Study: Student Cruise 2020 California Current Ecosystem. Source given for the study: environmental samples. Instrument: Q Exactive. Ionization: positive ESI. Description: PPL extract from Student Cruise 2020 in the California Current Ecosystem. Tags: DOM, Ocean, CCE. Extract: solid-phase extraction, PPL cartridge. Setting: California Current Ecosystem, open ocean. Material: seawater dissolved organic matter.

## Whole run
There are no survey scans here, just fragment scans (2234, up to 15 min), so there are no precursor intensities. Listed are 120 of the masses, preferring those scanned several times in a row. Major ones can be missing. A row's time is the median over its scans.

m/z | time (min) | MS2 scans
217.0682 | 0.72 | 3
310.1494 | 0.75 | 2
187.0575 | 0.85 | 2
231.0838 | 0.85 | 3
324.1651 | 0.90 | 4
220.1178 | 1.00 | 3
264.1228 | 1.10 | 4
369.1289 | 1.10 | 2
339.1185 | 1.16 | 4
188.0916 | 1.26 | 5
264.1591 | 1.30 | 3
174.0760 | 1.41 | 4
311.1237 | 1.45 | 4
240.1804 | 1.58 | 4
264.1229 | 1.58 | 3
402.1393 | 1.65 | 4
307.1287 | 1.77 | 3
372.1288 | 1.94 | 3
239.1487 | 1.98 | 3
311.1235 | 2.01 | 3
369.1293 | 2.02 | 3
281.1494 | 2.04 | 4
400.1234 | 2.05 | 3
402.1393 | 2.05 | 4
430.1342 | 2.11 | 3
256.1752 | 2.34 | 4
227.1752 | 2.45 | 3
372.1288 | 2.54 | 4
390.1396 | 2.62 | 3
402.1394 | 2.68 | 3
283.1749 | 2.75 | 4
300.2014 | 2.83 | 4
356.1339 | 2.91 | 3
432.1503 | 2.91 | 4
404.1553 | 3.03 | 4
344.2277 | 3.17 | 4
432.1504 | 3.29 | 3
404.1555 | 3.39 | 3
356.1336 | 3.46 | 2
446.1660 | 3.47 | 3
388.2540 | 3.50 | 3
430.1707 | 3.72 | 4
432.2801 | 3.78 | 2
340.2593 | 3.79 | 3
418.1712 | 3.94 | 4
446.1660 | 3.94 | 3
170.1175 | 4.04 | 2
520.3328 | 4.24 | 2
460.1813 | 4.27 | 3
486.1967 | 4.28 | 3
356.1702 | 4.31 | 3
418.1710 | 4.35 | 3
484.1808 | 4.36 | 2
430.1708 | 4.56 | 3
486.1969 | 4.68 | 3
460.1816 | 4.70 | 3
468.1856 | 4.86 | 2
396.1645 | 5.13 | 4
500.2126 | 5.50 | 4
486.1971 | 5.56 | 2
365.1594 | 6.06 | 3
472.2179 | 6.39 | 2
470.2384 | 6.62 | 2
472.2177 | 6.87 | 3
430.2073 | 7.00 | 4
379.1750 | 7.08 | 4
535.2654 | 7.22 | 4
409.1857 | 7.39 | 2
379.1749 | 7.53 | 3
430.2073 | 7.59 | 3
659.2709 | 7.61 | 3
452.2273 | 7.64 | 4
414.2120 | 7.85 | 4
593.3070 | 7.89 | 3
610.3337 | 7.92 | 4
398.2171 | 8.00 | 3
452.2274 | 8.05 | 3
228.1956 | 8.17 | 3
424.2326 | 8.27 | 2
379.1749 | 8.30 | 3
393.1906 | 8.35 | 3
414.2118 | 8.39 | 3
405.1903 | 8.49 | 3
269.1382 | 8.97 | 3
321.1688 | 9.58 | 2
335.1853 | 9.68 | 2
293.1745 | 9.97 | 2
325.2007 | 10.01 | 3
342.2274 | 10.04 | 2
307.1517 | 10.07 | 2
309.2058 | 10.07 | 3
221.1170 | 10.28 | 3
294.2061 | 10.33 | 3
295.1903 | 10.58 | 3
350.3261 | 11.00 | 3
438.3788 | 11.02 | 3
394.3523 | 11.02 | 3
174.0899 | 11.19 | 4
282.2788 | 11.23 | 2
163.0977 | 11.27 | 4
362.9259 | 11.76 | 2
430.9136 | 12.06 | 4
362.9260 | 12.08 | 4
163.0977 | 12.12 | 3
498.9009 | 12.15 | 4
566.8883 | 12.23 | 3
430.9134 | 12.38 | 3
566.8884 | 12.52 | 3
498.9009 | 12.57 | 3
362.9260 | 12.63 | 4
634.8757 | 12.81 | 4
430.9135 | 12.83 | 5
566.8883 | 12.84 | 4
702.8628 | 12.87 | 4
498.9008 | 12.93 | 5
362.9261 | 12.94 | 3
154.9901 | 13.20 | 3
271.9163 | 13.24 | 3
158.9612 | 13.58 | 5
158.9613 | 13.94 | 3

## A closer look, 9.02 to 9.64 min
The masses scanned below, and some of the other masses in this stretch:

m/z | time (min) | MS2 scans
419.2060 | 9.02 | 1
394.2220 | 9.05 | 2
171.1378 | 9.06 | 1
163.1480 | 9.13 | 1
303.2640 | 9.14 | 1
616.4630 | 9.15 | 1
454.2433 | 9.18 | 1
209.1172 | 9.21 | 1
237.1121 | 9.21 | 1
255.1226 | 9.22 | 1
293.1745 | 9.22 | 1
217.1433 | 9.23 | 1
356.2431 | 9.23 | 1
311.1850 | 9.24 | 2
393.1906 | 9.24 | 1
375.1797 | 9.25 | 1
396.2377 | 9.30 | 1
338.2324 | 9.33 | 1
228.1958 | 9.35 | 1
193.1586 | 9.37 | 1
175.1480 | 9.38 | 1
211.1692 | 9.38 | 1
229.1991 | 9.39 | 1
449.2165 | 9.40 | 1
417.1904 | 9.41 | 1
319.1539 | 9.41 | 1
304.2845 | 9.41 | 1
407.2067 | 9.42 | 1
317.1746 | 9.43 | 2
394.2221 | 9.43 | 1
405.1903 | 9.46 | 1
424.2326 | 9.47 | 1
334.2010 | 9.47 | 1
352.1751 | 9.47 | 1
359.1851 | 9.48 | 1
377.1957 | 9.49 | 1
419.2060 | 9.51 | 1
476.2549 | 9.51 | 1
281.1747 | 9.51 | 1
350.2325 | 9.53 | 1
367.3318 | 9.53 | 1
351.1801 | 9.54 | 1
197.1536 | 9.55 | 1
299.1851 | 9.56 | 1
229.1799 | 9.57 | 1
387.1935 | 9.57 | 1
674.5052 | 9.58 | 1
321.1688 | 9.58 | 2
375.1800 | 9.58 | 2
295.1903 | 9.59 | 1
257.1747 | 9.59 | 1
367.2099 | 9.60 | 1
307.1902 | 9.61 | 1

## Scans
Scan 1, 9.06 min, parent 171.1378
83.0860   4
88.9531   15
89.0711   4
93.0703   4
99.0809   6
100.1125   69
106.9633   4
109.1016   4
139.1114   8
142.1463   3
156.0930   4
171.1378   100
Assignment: C10H19O2+; most likely C10H18O2 as [M+H]+. No structure assigned.

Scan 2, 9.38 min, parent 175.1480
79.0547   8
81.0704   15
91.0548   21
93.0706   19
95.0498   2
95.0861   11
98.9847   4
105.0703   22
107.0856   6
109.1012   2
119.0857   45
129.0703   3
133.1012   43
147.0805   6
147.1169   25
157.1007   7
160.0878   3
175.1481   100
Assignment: Composition C13H19+; not identified further. Confidence 1.00.
Assigned peaks:
  175.1481: C13H19+ (precursor)
  147.1169: C11H15+ (loss of C2H4)
  133.1012: C10H13+ (loss of C3H6)
  119.0857: C9H11+ (loss of C4H8)
  109.1012: C8H13+ (loss of C5H6)
  107.0856: C8H11+ (loss of C5H8)
  105.0703: C8H9+ (loss of C5H10)
  95.0861: C7H11+ (loss of C6H8)
  93.0706: C7H9+ (loss of C6H10)
  91.0548: C7H7+ (loss of C6H12)
  81.0704: C6H9+ (loss of C7H10)
  79.0547: C6H7+ (loss of C7H12)

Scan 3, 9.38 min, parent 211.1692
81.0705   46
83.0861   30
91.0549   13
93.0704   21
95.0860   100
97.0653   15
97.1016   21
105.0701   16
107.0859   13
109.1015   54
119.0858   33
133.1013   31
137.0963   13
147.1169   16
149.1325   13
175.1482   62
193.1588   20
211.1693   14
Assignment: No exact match. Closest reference: 3-hydroxylauric acid, CCCCCCCCCC(O)CC(=O)O ([M+H-H2O]+ 199.1693), shifted by +12.0000 (+C). Ion formula C13H23O2+. The formula is firmer than the structure.
Assigned peaks:
  211.1693: C13H23O2+ (precursor)
  193.1588: C13H21O+ (loss of H2O)
  175.1482: C13H19+ (loss of 2 H2O)
  149.1325: C11H17+ (loss of C2H6O2)
  147.1169: C11H15+
  137.0963: C9H13O+ (loss of C4H10O)
  133.1013: C10H13+
  109.1015: C8H13+ (loss of C5H10O2)
  107.0859: C8H11+ (loss of C5H12O2)
  105.0701: C8H9+
  97.1016: C7H13+ (loss of C6H10O2)
  97.0653: C6H9O+ (loss of C7H14O)
  95.0860: C7H11+ (loss of C6H12O2)
  93.0704: C7H9+ (loss of C6H14O2)
  91.0549: C7H7+
  83.0861: C6H11+ (loss of C7H12O2)
  81.0705: C6H9+ (loss of C7H14O2)

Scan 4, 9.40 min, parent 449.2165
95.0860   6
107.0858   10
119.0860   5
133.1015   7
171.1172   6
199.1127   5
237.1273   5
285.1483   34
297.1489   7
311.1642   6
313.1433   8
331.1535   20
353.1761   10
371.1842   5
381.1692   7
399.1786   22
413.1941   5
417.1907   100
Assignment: C24H33O8+; most likely C24H32O8 as [M+H]+. No structure assigned. Confidence 0.94.
Assigned peaks:
  417.1907: C23H29O7+ (loss of CH4O)
  353.1761: C22H25O4+
  311.1642: C20H23O3+ (loss of C4H10O5)
  297.1489: C19H21O3+ (loss of C5H12O5)
  237.1273: C17H17O+
  199.1127: C14H15O+
  171.1172: C13H15+
  133.1015: C10H13+
  119.0860: C9H11+
  107.0858: C8H11+
  95.0860: C7H11+

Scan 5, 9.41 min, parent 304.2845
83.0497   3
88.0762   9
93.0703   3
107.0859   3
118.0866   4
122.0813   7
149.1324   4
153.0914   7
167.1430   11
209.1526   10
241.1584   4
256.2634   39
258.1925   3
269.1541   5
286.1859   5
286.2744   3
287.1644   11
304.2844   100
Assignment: Ion formula probably C17H38NO3+. Confidence 0.87.
Assigned peaks:
  304.2844: C17H38NO3+ (precursor)
  286.2744: C17H36NO2+ (loss of H2O)
  256.2634: C16H34NO+ (loss of CH4O2)
  167.1430: C11H19O+
  149.1324: C11H17+
  122.0813: C4H12NO3+ (loss of C13H26)
  118.0866: C5H12NO2+ (loss of C12H26O)
  107.0859: C8H11+
  93.0703: C7H9+
  88.0762: C4H10NO+
  83.0497: C5H7O+

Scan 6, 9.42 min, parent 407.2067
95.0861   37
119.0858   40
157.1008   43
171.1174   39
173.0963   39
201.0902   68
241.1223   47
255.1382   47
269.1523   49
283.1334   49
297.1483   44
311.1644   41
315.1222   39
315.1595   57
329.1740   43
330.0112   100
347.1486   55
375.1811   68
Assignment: C22H31O7+; most likely C22H30O7 as [M+H]+. No structure assigned. Confidence 0.83.
Assigned peaks:
  375.1811: C21H27O6+ (loss of CH4O)
  315.1595: C19H23O4+ (loss of C3H8O3)
  311.1644: C20H23O3+
  255.1382: C17H19O2+ (loss of C5H12O5)
  241.1223: C16H17O2+ (loss of C6H14O5)
  173.0963: C12H13O+
  171.1174: C13H15+
  157.1008: C12H13+
  119.0858: C9H11+
  95.0861: C7H11+

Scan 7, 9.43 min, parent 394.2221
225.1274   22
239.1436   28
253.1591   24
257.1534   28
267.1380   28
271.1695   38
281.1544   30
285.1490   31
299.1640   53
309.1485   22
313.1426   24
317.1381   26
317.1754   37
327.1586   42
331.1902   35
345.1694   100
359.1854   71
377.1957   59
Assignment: C21H32NO6+; most likely C21H28O6 as [M+NH4]+. No structure assigned. Confidence 0.98.
Assigned peaks:
  377.1957: C21H29O6+ (loss of NH3)
  359.1854: C21H27O5+ (loss of H2O + NH3)
  331.1902: C20H27O4+ (loss of CH5NO2)
  317.1754: C19H25O4+ (loss of C2H7NO2)
  309.1485: C20H21O3+
  299.1640: C19H23O3+
  285.1490: C18H21O3+
  281.1544: C19H21O2+
  271.1695: C18H23O2+ (loss of C3H9NO4)
  267.1380: C18H19O2+
  257.1534: C17H21O2+ (loss of C4H11NO4)
  253.1591: C18H21O+

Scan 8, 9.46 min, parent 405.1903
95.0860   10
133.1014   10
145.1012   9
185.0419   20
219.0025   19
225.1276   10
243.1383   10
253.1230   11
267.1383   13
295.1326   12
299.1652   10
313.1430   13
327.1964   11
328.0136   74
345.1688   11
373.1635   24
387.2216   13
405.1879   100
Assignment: Ion formula probably C22H29O7+. Confidence 0.70.
Assigned peaks:
  405.1879: C22H29O7+ (precursor)
  327.1964: C21H27O3+ (loss of CH2O4)
  299.1652: C19H23O3+ (loss of C3H6O4)
  267.1383: C18H19O2+ (loss of C4H10O5)
  253.1230: C17H17O2+ (loss of C5H12O5)
  243.1383: C16H19O2+ (loss of C6H10O5)
  225.1276: C16H17O+ (loss of C6H12O6)
  145.1012: C11H13+
  133.1014: C10H13+
  95.0860: C7H11+

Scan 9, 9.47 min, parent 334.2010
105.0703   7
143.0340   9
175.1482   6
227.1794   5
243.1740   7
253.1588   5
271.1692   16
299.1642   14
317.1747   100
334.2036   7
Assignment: C19H28NO4+; most likely C19H24O4 as [M+NH4]+. No structure assigned. Confidence 0.99.
Assigned peaks:
  334.2036: C19H28NO4+ (precursor)
  317.1747: C19H25O4+ (loss of NH3)
  299.1642: C19H23O3+ (loss of H2O + NH3)
  271.1692: C18H23O2+ (loss of CH5NO2)
  253.1588: C18H21O+
  227.1794: C17H23+ (loss of C2H5NO4)
  175.1482: C13H19+ (loss of C6H9NO4)
  143.0340: C6H7O4+ (loss of C13H21N)
  105.0703: C8H9+

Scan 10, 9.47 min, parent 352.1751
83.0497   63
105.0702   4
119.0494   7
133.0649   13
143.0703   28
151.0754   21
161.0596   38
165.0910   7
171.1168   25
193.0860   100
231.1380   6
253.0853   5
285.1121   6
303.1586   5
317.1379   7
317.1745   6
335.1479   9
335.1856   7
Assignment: C18H26NO6+; most likely C18H22O6 as [M+NH4]+. No structure assigned. Confidence 0.90.
Assigned peaks:
  285.1121: C17H17O4+
  231.1380: C15H19O2+ (loss of C3H7NO4)
  193.0860: C11H13O3+ (loss of C7H13NO3)
  171.1168: C13H15+ (loss of C5H11NO6)
  165.0910: C10H13O2+ (loss of C8H13NO4)
  161.0596: C10H9O2+ (loss of C8H17NO4)
  151.0754: C9H11O2+
  143.0703: C7H11O3+
  133.0649: C9H9O+
  119.0494: C8H7O+
  105.0702: C8H9+
  83.0497: C5H7O+

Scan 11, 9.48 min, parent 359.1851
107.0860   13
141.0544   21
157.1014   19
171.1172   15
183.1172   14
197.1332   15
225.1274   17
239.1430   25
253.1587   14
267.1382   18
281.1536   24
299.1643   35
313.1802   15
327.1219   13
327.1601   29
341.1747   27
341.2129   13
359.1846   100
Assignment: Appears at about the same time as scan 7, and the two masses fit one molecule, C21H28O6, as [M+NH4]+ there and [M+H-H2O]+ here. So this ion is probably C21H27O5+.
Assigned peaks:
  359.1846: C21H27O5+ (precursor)
  341.1747: C21H25O4+ (loss of H2O)
  327.1601: C20H23O4+ (loss of CH4O)
  313.1802: C20H25O3+ (loss of CH2O2)
  299.1643: C19H23O3+ (loss of C2H4O2)
  281.1536: C19H21O2+ (loss of C2H6O3)
  267.1382: C18H19O2+ (loss of C3H8O3)
  253.1587: C18H21O+ (loss of C3H6O4)
  239.1430: C17H19O+ (loss of C4H8O4)
  225.1274: C16H17O+ (loss of C5H10O4)
  197.1332: C15H17+ (loss of C6H10O5)
  183.1172: C14H15+ (loss of C7H12O5)
  171.1172: C13H15+ (loss of C8H12O5)
  157.1014: C12H13+
  141.0544: C7H9O3+
  107.0860: C8H11+

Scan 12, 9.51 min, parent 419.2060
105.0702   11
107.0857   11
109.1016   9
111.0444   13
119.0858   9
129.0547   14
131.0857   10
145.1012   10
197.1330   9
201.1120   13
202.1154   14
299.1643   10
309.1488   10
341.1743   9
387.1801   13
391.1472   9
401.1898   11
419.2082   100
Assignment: Composition C23H31O7+; not identified further. Confidence 0.98. Class: Prenol lipids.
Assigned peaks:
  419.2082: C23H31O7+ (precursor)
  387.1801: C22H27O6+ (loss of CH4O)
  309.1488: C20H21O3+
  299.1643: C19H23O3+ (loss of C4H8O4)
  201.1120: C10H17O4+
  197.1330: C15H17+
  145.1012: C11H13+
  131.0857: C10H11+
  129.0547: C6H9O3+
  119.0858: C9H11+
  111.0444: C6H7O2+
  109.1016: C8H13+
  107.0857: C8H11+
  105.0702: C8H9+

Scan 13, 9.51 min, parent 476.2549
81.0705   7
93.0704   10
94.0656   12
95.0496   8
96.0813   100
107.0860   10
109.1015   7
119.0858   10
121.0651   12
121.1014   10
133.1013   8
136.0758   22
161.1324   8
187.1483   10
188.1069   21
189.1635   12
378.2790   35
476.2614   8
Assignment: Precursor loses H3PO4 to 378.2790. Low-mass fragments fit 136.0758 C8H10NO+, 133.1013 C10H13+, 121.1014 C9H13+, 121.0651 C8H9O+, 119.0858 C9H11+, 109.1015 C8H13+, 107.0860 C8H11+, 96.0813 C6H10N+, 95.0496 C6H7O+, 94.0656 C6H8N+, 93.0704 C7H9+, 81.0705 C6H9+. Formula: undetermined. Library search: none.

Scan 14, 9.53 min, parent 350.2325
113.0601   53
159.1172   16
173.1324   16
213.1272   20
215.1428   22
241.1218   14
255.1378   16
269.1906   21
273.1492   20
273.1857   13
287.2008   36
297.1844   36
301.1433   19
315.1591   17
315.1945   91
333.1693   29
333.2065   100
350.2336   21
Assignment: C20H32NO4+; most likely C20H28O4 as [M+NH4]+. No structure assigned. Confidence 0.99.
Assigned peaks:
  350.2336: C20H32NO4+ (precursor)
  333.2065: C20H29O4+ (loss of NH3)
  287.2008: C19H27O2+ (loss of CH5NO2)
  273.1857: C18H25O2+ (loss of C2H7NO2)
  273.1492: C17H21O3+
  269.1906: C19H25O+
  255.1378: C17H19O2+
  215.1428: C15H19O+ (loss of C5H13NO3)
  173.1324: C13H17+ (loss of C7H15NO4)
  159.1172: C12H15+ (loss of C8H17NO4)
  113.0601: C6H9O2+

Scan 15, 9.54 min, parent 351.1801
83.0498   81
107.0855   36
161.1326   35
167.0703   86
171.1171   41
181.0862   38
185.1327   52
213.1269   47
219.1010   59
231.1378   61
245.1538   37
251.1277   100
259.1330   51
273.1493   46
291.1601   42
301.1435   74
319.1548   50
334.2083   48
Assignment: Precursor loses CH4O to 319.1548, C2H4O2 to 291.1601, C6H12O6 to 171.1171. Low-mass fragments fit 171.1171 C13H15+, 161.1326 C12H17+, 107.0855 C8H11+, 83.0498 C5H7O+. Formula: undetermined. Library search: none.

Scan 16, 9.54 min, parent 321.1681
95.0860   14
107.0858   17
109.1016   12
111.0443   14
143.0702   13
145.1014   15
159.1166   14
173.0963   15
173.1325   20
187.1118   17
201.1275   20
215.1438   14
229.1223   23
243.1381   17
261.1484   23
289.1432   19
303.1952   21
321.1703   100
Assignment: Ion formula probably C18H25O5+. A better scan would help confirm this. Confidence 0.67.
Assigned peaks:
  321.1703: C18H25O5+ (precursor)
  261.1484: C16H21O3+ (loss of C2H4O2)
  243.1381: C16H19O2+ (loss of C2H6O3)
  229.1223: C15H17O2+ (loss of C3H8O3)
  215.1438: C15H19O+ (loss of C3H6O4)
  201.1275: C14H17O+ (loss of C4H8O4)
  187.1118: C13H15O+ (loss of C5H10O4)
  173.1325: C13H17+ (loss of C5H8O5)
  173.0963: C12H13O+ (loss of C6H12O4)
  159.1166: C12H15+ (loss of C6H10O5)
  145.1014: C11H13+ (loss of C7H12O5)
  143.0702: C7H11O3+ (loss of C11H14O2)
  111.0443: C6H7O2+
  109.1016: C8H13+
  107.0858: C8H11+
  95.0860: C7H11+

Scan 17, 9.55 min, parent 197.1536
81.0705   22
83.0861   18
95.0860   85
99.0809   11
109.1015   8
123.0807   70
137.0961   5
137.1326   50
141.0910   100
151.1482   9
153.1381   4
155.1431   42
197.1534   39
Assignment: Composition C12H21O2+; not identified further. Confidence 1.00.
Assigned peaks:
  197.1534: C12H21O2+ (precursor)
  155.1431: C10H19O+ (loss of C2H2O)
  151.1482: C11H19+ (loss of CH2O2)
  141.0910: C8H13O2+ (loss of C4H8)
  137.1326: C10H17+ (loss of C2H4O2)
  137.0961: C9H13O+ (loss of C3H8O)
  123.0807: C8H11O+ (loss of C4H10O)
  109.1015: C8H13+ (loss of C4H8O2)
  99.0809: C6H11O+ (loss of C6H10O)
  95.0860: C7H11+ (loss of C5H10O2)
  83.0861: C6H11+ (loss of C6H10O2)
  81.0705: C6H9+ (loss of C6H12O2)

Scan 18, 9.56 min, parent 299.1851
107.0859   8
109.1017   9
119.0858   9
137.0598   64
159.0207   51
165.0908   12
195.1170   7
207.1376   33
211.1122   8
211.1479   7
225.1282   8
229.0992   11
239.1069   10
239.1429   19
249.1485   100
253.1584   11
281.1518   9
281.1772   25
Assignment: C16H27O5+; most likely C16H26O5 as [M+H]+. No structure assigned. Confidence 0.84.
Assigned peaks:
  249.1485: C15H21O3+
  211.1122: C15H15O+
  207.1376: C13H19O2+ (loss of C3H8O3)
  195.1170: C15H15+
  165.0908: C10H13O2+ (loss of C6H14O3)
  137.0598: C8H9O2+ (loss of C8H18O3)
  119.0858: C9H11+ (loss of C7H16O5)
  109.1017: C8H13+ (loss of C8H14O5)
  107.0859: C8H11+ (loss of C8H16O5)

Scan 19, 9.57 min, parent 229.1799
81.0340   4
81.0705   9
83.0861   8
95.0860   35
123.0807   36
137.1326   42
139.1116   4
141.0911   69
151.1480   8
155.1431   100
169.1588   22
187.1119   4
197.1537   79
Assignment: C13H25O3+; most likely C13H24O3 as [M+H]+. No structure assigned. Confidence 0.99.
Assigned peaks:
  197.1537: C12H21O2+ (loss of CH4O)
  169.1588: C11H21O+ (loss of C2H4O2)
  155.1431: C10H19O+ (loss of C3H6O2)
  151.1480: C11H19+ (loss of C2H6O3)
  141.0911: C8H13O2+ (loss of C5H12O)
  139.1116: C9H15O+ (loss of C4H10O2)
  137.1326: C10H17+ (loss of C3H8O3)
  123.0807: C8H11O+
  95.0860: C7H11+ (loss of C6H14O3)
  83.0861: C6H11+ (loss of C7H14O3)
  81.0705: C6H9+ (loss of C7H16O3)
  81.0340: C5H5O+

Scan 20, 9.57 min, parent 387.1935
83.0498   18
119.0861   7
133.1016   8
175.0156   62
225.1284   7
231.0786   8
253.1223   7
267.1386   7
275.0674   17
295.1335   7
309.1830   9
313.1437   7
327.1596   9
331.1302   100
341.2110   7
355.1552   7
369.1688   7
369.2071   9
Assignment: Ion formula probably C21H32KO4+. A better scan would help confirm this.

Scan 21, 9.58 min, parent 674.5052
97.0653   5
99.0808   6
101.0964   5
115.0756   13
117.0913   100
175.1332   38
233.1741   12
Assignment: Tentatively PPG (11), CC(O)COC(C)COC(C)COC(C)COC(C)COC(C)COC(C)COC(C)COC(C)COC(C)COC(C)CO (C33H68O12, [M+NH4]+). Confidence 0.69. Class: Organooxygen compounds.
Candidates for C33H68O12 [M+NH4]+, with the chance of each:
  PPG (11), CC(O)COC(C)COC(C)COC(C)COC(C)COC(C)COC(C)COC(C)COC(C)COC(C)COC(C)CO, p=0.69
  something else, p=0.31
Assigned peaks:
  175.1332: C9H19O3+
  117.0913: C6H13O2+
  115.0756: C6H11O2+
  101.0964: C6H13O+
  99.0808: C6H11O+
  97.0653: C6H9O+

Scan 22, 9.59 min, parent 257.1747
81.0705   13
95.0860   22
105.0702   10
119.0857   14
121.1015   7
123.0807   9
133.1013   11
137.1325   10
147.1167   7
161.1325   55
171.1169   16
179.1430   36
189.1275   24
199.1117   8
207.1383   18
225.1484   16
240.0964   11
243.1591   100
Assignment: A weak lead: FA 13:2;O2 methyl ester, C14H24O4, [M+H]+. Confidence 0.56.
Assigned peaks:
  243.1591: C13H23O4+ (loss of CH2)
  225.1484: C13H21O3+ (loss of CH4O)
  207.1383: C13H19O2+
  189.1275: C13H17O+
  179.1430: C12H19O+ (loss of C2H6O3)
  171.1169: C13H15+
  161.1325: C12H17+
  147.1167: C11H15+
  137.1325: C10H17+ (loss of C4H8O4)
  133.1013: C10H13+
  123.0807: C8H11O+ (loss of C6H14O3)
  121.1015: C9H13+ (loss of C5H12O4)
  119.0857: C9H11+
  105.0702: C8H9+
  95.0860: C7H11+ (loss of C7H14O4)
  81.0705: C6H9+ (loss of C8H16O4)

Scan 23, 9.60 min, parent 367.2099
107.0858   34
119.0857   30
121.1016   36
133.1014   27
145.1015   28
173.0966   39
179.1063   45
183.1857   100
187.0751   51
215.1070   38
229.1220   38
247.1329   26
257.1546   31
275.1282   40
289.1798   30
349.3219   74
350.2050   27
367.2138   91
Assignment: Ion formula probably C20H31O6+. Another ion of the same compound would help confirm this. Confidence 0.81.
Assigned peaks:
  367.2138: C20H31O6+ (precursor)
  289.1798: C18H25O3+ (loss of C2H6O3)
  257.1546: C17H21O2+
  247.1329: C15H19O3+ (loss of C5H12O3)
  187.0751: C12H11O2+
  179.1063: C11H15O2+ (loss of C9H16O4)
  173.0966: C12H13O+ (loss of C8H18O5)
  145.1015: C11H13+
  133.1014: C10H13+
  121.1016: C9H13+
  119.0857: C9H11+
  107.0858: C8H11+

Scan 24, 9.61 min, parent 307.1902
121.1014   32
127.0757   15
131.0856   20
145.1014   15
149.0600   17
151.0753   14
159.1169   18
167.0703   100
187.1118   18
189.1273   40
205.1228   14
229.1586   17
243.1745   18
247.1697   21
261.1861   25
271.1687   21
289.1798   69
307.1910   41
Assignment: Composition C18H27O4+; not identified further. Confidence 1.00.
Assigned peaks:
  307.1910: C18H27O4+ (precursor)
  289.1798: C18H25O3+ (loss of H2O)
  261.1861: C17H25O2+ (loss of CH2O2)
  247.1697: C16H23O2+ (loss of C2H4O2)
  243.1745: C17H23O+ (loss of CH2O2 + H2O)
  229.1586: C16H21O+ (loss of C2H6O3)
  205.1228: C13H17O2+ (loss of C5H10O2)
  189.1273: C13H17O+ (loss of C5H10O3)
  187.1118: C13H15O+ (loss of C5H12O3)
  167.0703: C9H11O3+ (loss of C9H16O)
  159.1169: C12H15+ (loss of C6H12O4)
  151.0753: C9H11O2+ (loss of C9H16O2)
  149.0600: C9H9O2+ (loss of C9H18O2)
  145.1014: C11H13+ (loss of C7H14O4)
  131.0856: C10H11+ (loss of C8H16O4)
  127.0757: C7H11O2+ (loss of C11H16O2)
  121.1014: C9H13+ (loss of C9H14O4)

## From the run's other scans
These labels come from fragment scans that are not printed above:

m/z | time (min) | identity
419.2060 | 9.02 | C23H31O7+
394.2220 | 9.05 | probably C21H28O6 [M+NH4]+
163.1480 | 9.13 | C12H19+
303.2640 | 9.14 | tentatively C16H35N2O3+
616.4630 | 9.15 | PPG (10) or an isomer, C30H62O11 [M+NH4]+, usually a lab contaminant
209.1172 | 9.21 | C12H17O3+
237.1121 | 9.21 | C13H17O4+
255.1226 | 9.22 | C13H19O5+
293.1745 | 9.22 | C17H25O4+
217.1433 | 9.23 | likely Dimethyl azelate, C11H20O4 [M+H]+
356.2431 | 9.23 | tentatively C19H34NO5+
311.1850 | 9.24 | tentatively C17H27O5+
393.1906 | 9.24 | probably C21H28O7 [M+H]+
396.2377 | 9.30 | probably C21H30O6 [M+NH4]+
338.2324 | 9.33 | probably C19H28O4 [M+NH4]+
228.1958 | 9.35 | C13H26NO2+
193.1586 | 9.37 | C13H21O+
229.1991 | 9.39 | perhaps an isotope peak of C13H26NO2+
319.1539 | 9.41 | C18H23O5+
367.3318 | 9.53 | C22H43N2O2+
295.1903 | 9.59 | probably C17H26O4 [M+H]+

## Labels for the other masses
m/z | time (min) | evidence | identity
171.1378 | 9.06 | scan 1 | probably C10H18O2 [M+H]+
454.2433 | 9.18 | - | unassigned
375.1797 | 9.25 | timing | probably [M+H-H2O]+ of the molecule that gives 393.1906 (C21H28O7)
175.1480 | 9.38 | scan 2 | C13H19+
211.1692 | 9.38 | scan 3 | C13H23O2+
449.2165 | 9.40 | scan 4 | probably C24H32O8 [M+H]+
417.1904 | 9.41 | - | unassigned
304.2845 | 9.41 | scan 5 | tentatively C17H38NO3+
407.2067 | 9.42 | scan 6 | probably C22H30O7 [M+H]+
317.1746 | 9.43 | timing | probably [M+H]+ of the molecule that gives 334.2010 (C19H24O4)
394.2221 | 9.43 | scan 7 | probably C21H28O6 [M+NH4]+
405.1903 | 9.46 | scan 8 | tentatively C22H29O7+
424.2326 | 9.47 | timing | probably [M+NH4]+ of the molecule that gives 407.2067 (C22H30O7)
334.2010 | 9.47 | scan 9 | probably C19H24O4 [M+NH4]+
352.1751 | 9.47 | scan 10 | probably C18H22O6 [M+NH4]+
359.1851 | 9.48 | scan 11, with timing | probably [M+H-H2O]+ of the molecule that gives 394.2221 (C21H28O6)
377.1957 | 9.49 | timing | probably [M+H]+ of the molecule that gives 394.2221 (C21H28O6)
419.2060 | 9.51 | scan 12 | C23H31O7+
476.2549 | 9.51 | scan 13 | unassigned
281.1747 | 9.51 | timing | probably [M+H-H2O]+ of the molecule that gives 299.1851 (C16H26O5)
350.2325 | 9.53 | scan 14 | probably C20H28O4 [M+NH4]+
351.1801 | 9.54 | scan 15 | unassigned
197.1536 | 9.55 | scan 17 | C12H21O2+
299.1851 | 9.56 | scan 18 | probably C16H26O5 [M+H]+
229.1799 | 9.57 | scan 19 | probably C13H24O3 [M+H]+
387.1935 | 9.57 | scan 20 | tentatively C21H32KO4+
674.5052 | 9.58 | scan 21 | tentatively PPG (11), C33H68O12 [M+NH4]+, usually a lab contaminant
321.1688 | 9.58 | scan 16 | tentatively C18H25O5+
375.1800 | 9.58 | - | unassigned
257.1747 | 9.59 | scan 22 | tentatively FA 13:2;O2 methyl ester, C14H24O4 [M+H]+
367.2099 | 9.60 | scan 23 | tentatively C20H31O6+
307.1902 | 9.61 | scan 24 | C18H27O4+

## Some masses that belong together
- At 9.24 min, 2 masses probably come from one molecule, C21H28O7: 393.1906 [M+H]+ and 375.1797 [M+H-H2O]+.
- At 9.42 min, 2 masses probably come from one molecule, C22H30O7: 407.2067 [M+H]+ and 424.2326 [M+NH4]+.
- At 9.43 min, 3 masses probably come from one molecule, C21H28O6: 394.2221 [M+NH4]+, 377.1957 [M+H]+ and 359.1851 [M+H-H2O]+.
- At 9.47 min, 2 masses probably come from one molecule, C19H24O4: 334.2010 [M+NH4]+ and 317.1746 [M+H]+.
- At 9.56 min, 2 masses probably come from one molecule, C16H26O5: 299.1851 [M+H]+ and 281.1747 [M+H-H2O]+.